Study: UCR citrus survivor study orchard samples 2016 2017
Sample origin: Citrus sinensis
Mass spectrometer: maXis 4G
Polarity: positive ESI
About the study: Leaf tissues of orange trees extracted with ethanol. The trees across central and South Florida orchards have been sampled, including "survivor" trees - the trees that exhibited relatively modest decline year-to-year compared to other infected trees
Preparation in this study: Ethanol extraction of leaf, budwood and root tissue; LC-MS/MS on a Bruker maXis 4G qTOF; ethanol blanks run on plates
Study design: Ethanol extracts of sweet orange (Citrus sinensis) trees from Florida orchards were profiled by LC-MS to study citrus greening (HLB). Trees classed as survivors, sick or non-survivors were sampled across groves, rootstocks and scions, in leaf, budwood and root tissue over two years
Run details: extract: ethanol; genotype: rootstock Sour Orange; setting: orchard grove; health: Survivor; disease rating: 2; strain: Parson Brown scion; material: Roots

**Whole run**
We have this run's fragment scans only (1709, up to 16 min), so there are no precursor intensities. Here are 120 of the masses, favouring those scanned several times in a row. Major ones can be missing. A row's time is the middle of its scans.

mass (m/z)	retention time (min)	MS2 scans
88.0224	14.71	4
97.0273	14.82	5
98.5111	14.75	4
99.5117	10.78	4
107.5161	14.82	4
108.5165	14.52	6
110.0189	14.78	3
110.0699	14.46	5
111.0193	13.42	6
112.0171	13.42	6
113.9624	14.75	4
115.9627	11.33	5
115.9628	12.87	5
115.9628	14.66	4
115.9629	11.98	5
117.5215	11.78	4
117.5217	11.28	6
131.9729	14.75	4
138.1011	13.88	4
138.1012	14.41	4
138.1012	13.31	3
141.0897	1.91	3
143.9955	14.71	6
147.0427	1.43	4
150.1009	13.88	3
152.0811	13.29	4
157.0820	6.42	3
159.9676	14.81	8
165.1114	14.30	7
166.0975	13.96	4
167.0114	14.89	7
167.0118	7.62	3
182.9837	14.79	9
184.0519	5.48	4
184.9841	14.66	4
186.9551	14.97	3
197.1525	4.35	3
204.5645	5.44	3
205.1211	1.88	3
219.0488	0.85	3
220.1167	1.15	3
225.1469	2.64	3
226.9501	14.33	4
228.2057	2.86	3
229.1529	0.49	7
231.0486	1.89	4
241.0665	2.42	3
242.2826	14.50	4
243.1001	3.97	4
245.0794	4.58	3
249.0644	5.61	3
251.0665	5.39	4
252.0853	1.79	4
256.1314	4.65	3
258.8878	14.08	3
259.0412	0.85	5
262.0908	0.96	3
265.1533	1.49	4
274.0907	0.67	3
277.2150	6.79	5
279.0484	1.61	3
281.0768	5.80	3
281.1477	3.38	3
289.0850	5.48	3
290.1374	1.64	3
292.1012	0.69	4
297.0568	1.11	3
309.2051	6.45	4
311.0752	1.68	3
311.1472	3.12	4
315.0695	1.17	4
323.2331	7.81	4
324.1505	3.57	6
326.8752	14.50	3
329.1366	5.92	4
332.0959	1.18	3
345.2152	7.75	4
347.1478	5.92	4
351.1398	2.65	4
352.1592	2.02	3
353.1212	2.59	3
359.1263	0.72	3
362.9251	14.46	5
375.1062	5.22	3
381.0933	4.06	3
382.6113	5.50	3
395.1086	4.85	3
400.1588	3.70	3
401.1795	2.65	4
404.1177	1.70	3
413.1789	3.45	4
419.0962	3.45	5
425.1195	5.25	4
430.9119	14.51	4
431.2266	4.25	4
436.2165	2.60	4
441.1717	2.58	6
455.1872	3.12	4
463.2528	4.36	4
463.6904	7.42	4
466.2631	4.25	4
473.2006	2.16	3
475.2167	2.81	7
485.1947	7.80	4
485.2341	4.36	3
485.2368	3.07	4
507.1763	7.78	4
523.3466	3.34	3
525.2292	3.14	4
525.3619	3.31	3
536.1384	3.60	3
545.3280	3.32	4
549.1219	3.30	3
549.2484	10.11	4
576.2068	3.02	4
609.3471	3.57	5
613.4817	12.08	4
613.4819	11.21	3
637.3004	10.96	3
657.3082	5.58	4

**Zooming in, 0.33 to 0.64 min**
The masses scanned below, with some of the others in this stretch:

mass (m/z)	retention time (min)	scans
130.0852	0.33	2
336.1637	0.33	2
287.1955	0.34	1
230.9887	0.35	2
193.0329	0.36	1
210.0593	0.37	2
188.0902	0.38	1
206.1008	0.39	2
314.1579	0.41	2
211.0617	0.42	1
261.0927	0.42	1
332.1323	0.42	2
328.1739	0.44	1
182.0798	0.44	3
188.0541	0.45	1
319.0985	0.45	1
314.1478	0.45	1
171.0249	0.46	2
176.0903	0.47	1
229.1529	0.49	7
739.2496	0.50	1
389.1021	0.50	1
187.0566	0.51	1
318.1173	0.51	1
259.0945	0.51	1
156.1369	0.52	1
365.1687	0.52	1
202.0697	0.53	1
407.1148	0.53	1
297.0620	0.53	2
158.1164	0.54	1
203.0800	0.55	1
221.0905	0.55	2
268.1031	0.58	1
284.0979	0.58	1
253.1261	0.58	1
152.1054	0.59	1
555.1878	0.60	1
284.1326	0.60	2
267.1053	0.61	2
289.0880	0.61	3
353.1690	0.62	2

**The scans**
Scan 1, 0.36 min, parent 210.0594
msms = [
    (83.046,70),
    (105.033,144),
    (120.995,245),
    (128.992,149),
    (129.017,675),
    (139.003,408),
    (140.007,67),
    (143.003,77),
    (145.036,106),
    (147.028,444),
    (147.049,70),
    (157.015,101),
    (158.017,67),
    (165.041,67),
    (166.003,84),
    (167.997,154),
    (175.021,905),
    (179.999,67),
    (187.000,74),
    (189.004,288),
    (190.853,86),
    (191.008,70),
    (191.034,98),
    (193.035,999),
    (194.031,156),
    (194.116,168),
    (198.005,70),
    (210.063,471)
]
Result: Composition C6H12NO7+; not identified further.

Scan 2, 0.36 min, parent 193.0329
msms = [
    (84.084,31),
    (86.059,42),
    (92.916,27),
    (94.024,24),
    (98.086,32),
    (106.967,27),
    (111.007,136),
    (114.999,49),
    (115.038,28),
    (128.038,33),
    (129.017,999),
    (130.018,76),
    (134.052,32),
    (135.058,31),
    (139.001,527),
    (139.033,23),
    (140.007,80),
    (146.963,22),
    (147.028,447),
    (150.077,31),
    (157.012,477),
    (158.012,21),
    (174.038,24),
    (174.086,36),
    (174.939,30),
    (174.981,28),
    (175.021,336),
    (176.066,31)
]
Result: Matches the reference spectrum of Citric acid. Formula C6H8O7, ion [M+H]+, structure O=C(O)CC(O)(CC(=O)O)C(=O)O.
Fragment ions: 175.021 C6H7O6+ (loss of H2O) | 157.012 C6H5O5+ (loss of 2 H2O) | 147.028 C5H7O5+ (loss of CH2O2) | 129.017 C5H5O4+ (loss of CH2O2 + H2O) | 111.007 C5H3O3+

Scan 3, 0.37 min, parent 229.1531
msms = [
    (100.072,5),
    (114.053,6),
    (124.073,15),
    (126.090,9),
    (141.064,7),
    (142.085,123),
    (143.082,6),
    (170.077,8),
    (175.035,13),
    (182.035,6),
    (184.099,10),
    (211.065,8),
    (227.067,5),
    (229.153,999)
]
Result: [M]+ of C11H21N2O3; best candidate, uncertain: Tmap, CC(C(=O)N1CCCC1C(=O)[O-])[N+](C)(C)C. This scan alone may not settle the call.
Fragment ions: 229.153 C11H21N2O3+ precursor | 142.085 C7H12NO2+ (loss of C4H9NO) | 126.090 C7H12NO+ | 114.053 C5H8NO2+
Candidates for C11H20N2O3 [M]+, with the chance of each: Tmap, CC(C(=O)N1CCCC1C(=O)[O-])[N+](C)(C)C 0.63 | not listed 0.37

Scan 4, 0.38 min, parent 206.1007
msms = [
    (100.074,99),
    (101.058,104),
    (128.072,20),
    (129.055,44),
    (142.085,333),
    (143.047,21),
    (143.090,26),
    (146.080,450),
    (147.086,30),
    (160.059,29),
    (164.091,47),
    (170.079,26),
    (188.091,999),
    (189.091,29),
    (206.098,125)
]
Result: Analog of Alaremycin 2 (CC(=O)NC(C)C(=O)CCC(=O)O); mass difference +18.0106, +H2O. That gives C8H16NO5+. The formula is firmer than the structure.
Fragment ions: 188.091 C8H14NO4+ (loss of H2O) | 170.079 C8H12NO3+ (loss of 2 H2O) | 164.091 C6H14NO4+ (loss of C2H2O) | 146.080 C6H12NO3+ (loss of C2H4O2) | 142.085 C7H12NO2+ (loss of CH2O2 + H2O) | 101.058 C5H9O2+

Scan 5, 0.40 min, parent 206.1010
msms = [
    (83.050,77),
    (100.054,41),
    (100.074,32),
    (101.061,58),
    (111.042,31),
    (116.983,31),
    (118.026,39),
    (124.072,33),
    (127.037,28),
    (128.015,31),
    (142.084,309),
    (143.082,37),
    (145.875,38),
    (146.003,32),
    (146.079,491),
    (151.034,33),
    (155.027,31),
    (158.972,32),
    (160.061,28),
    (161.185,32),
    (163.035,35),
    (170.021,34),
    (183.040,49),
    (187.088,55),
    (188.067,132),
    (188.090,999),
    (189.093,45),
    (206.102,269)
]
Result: Composition C8H16NO5+; not identified further. This scan alone may not settle the call.
Fragment ions: 206.102 C8H16NO5+ precursor | 188.090 C8H14NO4+ (loss of H2O) | 146.079 C6H12NO3+ (loss of C2H4O2) | 142.084 C7H12NO2+ (loss of CH2O2 + H2O)

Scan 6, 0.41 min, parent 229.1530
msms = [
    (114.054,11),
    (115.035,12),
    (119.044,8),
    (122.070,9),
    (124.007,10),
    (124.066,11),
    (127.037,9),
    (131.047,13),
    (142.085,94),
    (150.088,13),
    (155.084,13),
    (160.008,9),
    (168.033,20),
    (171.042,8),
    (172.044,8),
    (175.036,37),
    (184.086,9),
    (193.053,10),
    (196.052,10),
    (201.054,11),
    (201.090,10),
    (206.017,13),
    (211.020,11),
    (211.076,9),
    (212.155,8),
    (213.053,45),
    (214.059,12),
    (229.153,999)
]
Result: Tentative composition C11H21N2O3+. This scan alone may not settle the call.

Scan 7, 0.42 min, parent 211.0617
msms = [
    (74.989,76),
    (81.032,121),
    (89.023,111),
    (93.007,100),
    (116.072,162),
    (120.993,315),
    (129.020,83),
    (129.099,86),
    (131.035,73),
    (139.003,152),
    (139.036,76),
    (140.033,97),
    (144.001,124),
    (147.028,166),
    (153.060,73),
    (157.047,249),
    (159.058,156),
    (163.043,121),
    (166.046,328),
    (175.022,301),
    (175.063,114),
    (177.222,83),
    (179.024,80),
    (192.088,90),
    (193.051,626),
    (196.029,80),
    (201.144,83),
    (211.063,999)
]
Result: Mass differences fit H2O to 193.051. Fragments with one fitting formula: 89.023 C3H5O3+.

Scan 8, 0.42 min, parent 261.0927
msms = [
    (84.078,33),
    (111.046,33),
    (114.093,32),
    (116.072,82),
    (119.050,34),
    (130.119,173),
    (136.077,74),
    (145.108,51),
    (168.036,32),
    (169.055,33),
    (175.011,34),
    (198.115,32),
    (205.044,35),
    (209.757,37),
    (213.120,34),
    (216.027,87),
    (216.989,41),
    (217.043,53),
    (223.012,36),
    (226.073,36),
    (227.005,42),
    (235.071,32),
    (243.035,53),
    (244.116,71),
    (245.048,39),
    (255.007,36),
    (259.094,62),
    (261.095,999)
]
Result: Unassigned.

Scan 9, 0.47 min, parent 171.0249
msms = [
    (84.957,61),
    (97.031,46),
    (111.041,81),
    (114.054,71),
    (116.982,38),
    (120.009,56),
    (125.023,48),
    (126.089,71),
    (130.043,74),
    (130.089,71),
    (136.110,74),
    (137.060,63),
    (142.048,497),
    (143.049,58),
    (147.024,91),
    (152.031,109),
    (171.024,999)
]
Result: Not annotated.

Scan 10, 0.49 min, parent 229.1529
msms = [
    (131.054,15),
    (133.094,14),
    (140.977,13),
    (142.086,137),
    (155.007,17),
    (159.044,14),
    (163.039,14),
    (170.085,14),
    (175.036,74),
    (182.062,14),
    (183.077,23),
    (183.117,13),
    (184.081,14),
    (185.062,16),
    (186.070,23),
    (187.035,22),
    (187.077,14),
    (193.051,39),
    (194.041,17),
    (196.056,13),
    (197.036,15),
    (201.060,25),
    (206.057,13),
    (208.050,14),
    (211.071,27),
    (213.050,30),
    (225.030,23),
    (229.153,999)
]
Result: Tentative composition C11H21N2O3+. This scan alone may not settle the call.

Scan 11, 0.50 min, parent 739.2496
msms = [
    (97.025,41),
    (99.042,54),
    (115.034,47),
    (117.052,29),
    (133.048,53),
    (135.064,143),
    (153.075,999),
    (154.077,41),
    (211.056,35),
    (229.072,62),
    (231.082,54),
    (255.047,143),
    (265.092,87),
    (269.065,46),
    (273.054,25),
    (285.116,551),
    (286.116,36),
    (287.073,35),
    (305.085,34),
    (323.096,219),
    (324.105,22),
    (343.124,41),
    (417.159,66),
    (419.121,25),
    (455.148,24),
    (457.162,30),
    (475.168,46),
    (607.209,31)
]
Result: Ion C27H47O23+, likely [M+H]+ of C27H46O23; structure open. Likely class: Organooxygen compounds.
Fragment ions: 323.096 C12H19O10+ | 285.116 C10H21O9+ | 255.047 C11H11O7+ | 153.075 C5H13O5+ | 135.064 C5H11O4+ | 133.048 C5H9O4+
Candidates for C27H46O23 [M+H]+, with the chance of each: COC1C(C(=O)O)OC(OC2C(OC3COC(OC(CO)C(O)C(O)CO)C(O)C3O)OCC(OC3OCC(O)C(O)C3O)C2O)C(O)C1O 0.09 | COC1C(C(=O)O)OC(OC2C(OC3COC(OC4COC(OC(CO)C(O)C(O)CO)C(O)C4O)C(O)C3O)OCC(O)C2O)C(O)C1O (in silico) 0.05 | not listed 0.86

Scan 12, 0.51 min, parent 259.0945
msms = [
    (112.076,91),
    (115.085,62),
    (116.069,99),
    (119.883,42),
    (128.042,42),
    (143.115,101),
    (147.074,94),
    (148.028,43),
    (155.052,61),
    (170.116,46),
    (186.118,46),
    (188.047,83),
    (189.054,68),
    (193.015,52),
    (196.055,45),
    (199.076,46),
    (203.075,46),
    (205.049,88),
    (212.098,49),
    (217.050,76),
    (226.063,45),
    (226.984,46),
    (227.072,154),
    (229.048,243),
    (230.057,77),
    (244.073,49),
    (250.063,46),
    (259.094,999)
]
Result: Tentative composition C15H15O4+.

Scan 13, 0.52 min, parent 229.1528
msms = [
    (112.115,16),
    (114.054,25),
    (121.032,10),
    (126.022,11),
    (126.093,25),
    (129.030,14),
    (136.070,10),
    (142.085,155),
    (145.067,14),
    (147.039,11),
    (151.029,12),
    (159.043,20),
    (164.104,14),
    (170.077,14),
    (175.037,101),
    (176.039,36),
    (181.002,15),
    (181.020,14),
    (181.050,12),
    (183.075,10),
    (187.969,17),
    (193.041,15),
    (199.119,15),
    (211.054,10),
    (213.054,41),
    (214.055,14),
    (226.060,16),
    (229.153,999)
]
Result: Tentative composition C11H21N2O3+. This scan alone may not settle the call.

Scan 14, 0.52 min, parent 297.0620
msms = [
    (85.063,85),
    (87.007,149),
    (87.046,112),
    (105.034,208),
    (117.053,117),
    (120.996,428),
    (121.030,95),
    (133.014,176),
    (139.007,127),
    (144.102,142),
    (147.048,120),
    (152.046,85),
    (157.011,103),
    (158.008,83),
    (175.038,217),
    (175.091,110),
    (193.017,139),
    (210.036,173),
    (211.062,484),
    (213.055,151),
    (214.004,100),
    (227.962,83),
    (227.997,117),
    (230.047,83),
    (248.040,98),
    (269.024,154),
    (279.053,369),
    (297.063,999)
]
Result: Mass differences fit C3H2O3 to 211.062, C6H8O6 to 121.030. Fragments with one fitting formula: 87.007 C3H3O3+.

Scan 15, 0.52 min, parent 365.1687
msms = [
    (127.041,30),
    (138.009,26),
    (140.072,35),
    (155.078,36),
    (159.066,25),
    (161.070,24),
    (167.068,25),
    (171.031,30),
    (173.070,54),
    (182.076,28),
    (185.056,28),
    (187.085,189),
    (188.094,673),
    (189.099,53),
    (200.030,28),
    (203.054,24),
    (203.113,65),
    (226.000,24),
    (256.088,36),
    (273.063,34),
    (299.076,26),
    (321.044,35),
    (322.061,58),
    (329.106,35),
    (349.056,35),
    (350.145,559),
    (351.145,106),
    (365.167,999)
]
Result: Formula candidates: C18H25N2O6+, score 0.28.

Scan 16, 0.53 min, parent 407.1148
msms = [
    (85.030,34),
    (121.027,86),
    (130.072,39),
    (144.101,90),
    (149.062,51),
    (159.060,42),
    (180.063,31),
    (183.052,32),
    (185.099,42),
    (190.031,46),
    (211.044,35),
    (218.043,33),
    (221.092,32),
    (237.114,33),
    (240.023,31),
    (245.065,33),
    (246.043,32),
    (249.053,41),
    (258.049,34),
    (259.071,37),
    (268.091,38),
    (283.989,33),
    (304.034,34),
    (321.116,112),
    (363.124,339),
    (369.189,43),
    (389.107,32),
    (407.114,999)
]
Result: Mass differences fit CO2 to 363.124. Fragments with one fitting formula: 144.101 C7H14NO2+.

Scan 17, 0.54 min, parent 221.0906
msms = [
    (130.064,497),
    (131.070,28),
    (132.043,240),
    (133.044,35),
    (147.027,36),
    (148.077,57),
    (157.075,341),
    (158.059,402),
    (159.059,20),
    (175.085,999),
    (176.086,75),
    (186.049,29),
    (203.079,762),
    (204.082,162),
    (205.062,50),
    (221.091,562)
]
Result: [M+H]+ of C11H12N2O3; best candidate, uncertain: Oxindolylalanine, NC(CC1C(=O)Nc2ccccc21)C(=O)O.
Fragment ions: 221.091 C11H13N2O3+ precursor | 203.079 C11H11N2O2+ (loss of H2O) | 175.085 C10H11N2O+ (loss of CH2O2) | 158.059 C10H8NO+ (loss of CH5NO2) | 157.075 C10H9N2+ (loss of CH2O2 + H2O) | 132.043 C8H6NO+ (loss of C3H7NO2) | 130.064 C9H8N+ (loss of C2H5NO3)
Candidates for C11H12N2O3 [M+H]+, with the chance of each: Oxindolylalanine, NC(CC1C(=O)Nc2ccccc21)C(=O)O 0.60 | O=C(O)C1CC2c3ccccc3NOC2N1 0.04 | 2-(3-amino-2-oxo-3,4-dihydro-1H-quinolin-4-yl)acetic acid, NC1C(=O)Nc2ccccc2C1CC(=O)O 0.04 | O=C(O)C1CC2(O)c3ccccc3NC2N1 0.03 | not listed 0.29

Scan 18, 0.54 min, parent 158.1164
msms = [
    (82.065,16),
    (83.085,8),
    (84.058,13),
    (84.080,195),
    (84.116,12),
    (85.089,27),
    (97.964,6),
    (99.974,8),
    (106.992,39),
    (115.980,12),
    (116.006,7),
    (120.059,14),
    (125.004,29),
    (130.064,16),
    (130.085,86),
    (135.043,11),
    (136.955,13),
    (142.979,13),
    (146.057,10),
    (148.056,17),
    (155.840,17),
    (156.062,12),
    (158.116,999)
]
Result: Ion C8H16NO2+, likely [M+H]+ of C8H15NO2; structure open.
Fragment ions: 158.116 C8H16NO2+ precursor | 130.085 C6H12NO2+ (loss of C2H4) | 84.080 C5H10N+ (loss of C3H6O2) | 83.085 C6H11+ (loss of C2H5NO2) | 82.065 C5H8N+ (loss of C3H8O2)
Candidates for C8H15NO2 [M+H]+, with the chance of each: Pipecolic acid ethyl ester, CCOC(=O)C1CCCCN1 0.18 | ethyl piperidine-4-carboxylate, CCOC(=O)C1CCNCC1 0.15 | ethyl piperidine-3-carboxylate, CCOC(=O)C1CCCNC1 0.03 | not listed 0.64

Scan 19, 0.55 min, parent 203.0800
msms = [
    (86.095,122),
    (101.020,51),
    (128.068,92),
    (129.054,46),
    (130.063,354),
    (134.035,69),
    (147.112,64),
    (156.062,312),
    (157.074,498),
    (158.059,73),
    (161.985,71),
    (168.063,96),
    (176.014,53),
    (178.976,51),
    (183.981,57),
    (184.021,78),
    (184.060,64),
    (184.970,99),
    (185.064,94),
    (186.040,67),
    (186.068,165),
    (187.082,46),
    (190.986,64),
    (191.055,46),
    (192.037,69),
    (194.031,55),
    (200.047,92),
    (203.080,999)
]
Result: Ion C11H11N2O2+, likely [M+H]+ of C11H10N2O2; structure open.

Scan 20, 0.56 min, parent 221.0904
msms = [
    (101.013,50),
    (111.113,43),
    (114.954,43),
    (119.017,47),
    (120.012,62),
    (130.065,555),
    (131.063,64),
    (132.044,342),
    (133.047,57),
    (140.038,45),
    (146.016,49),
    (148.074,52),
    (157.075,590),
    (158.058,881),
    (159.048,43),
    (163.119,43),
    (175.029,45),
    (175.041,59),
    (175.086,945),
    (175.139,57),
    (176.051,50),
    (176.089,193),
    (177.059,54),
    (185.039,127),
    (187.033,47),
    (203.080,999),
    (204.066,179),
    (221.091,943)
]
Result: Ion C11H13N2O3+, likely [M+H]+ of C11H12N2O3; structure open.
Fragment ions: 221.091 C11H13N2O3+ precursor | 203.080 C11H11N2O2+ (loss of H2O) | 175.086 C10H11N2O+ (loss of CH2O2) | 158.058 C10H8NO+ (loss of CH5NO2) | 157.075 C10H9N2+ (loss of CH2O2 + H2O) | 148.074 C9H10NO+ (loss of C2H3NO2) | 132.044 C8H6NO+ (loss of C3H7NO2) | 130.065 C9H8N+ (loss of C2H5NO3)
Candidates for C11H12N2O3 [M+H]+, with the chance of each: Oxindolylalanine, NC(CC1C(=O)Nc2ccccc21)C(=O)O 0.38 | 2-amino-3-(3-hydroxyindol-3-yl)propanoic acid, NC(CC1(O)C=Nc2ccccc21)C(=O)O 0.06 | O=CC1CC2(O)c3ccccc3NC2(O)N1 0.04 | not listed 0.52

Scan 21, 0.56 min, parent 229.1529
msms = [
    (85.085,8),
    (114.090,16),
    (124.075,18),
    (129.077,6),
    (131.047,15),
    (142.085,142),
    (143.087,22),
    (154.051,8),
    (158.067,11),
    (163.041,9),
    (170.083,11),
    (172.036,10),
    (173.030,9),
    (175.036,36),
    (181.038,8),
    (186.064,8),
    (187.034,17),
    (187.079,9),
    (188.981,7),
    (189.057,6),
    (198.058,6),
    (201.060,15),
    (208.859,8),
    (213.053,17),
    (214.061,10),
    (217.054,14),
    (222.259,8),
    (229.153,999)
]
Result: Tentative composition C11H21N2O3+. This scan alone may not settle the call.
Fragment ions: 229.153 C11H21N2O3+ precursor | 142.085 C7H12NO2+ (loss of C4H9NO) | 124.075 C7H10NO+ | 114.090 C6H12NO+

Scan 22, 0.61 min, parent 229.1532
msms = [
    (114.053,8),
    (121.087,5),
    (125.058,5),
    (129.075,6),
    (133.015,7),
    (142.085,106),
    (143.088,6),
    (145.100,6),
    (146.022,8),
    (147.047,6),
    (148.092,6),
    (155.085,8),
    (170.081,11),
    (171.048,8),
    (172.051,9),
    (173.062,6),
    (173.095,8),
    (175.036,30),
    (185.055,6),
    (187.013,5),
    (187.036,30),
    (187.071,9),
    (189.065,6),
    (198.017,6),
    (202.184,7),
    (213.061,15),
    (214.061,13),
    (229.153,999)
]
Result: Tentative composition C11H21N2O3+.
Fragment ions: 229.153 C11H21N2O3+ precursor | 142.085 C7H12NO2+ (loss of C4H9NO) | 114.053 C5H8NO2+

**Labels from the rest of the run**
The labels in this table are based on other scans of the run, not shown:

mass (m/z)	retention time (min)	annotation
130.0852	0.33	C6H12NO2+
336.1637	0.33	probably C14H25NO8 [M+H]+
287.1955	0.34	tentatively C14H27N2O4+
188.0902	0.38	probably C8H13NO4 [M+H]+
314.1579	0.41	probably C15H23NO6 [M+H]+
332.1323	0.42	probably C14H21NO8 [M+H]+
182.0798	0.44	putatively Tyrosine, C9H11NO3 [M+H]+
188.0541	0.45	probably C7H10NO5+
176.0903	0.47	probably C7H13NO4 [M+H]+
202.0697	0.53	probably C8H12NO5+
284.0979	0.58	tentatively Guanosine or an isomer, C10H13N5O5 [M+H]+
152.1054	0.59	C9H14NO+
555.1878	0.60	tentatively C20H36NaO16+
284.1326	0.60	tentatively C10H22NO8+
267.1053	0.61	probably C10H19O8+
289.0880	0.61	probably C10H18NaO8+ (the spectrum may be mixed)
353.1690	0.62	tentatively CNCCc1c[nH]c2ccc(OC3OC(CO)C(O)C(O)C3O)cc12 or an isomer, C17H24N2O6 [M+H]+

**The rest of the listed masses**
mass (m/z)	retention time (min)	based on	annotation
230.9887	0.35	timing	probably [M+K]+ of the molecule that gives 193.0329 (putatively Citric acid)
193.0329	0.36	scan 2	putatively Citric acid, C6H8O7 [M+H]+
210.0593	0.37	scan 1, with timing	probably [M+NH4]+ of the molecule that gives 193.0329 (putatively Citric acid)
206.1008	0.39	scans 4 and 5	C8H16NO5+
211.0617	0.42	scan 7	unknown
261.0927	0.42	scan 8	unknown
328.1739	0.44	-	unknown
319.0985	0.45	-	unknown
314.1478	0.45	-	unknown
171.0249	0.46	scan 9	unknown
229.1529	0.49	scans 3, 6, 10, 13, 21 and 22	tentatively Tmap, C11H21N2O3 [M]+
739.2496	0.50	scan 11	probably C27H46O23 [M+H]+
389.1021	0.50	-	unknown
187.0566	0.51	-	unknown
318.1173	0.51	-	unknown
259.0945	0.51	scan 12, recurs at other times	tentatively C15H15O4+ (perhaps background, or a peak's tail)
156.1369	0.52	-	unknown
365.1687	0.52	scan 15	unknown
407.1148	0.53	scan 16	unknown
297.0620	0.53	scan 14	unknown
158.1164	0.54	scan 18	probably C8H15NO2 [M+H]+
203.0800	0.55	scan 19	probably C11H10N2O2 [M+H]+
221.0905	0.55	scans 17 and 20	tentatively Oxindolylalanine, C11H12N2O3 [M+H]+
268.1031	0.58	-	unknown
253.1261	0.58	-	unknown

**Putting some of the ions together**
- At 0.36 min, 3 masses probably come from one molecule, putatively Citric acid (C6H8O7): 193.0329 [M+H]+, 210.0593 [M+NH4]+ and 230.9887 [M+K]+.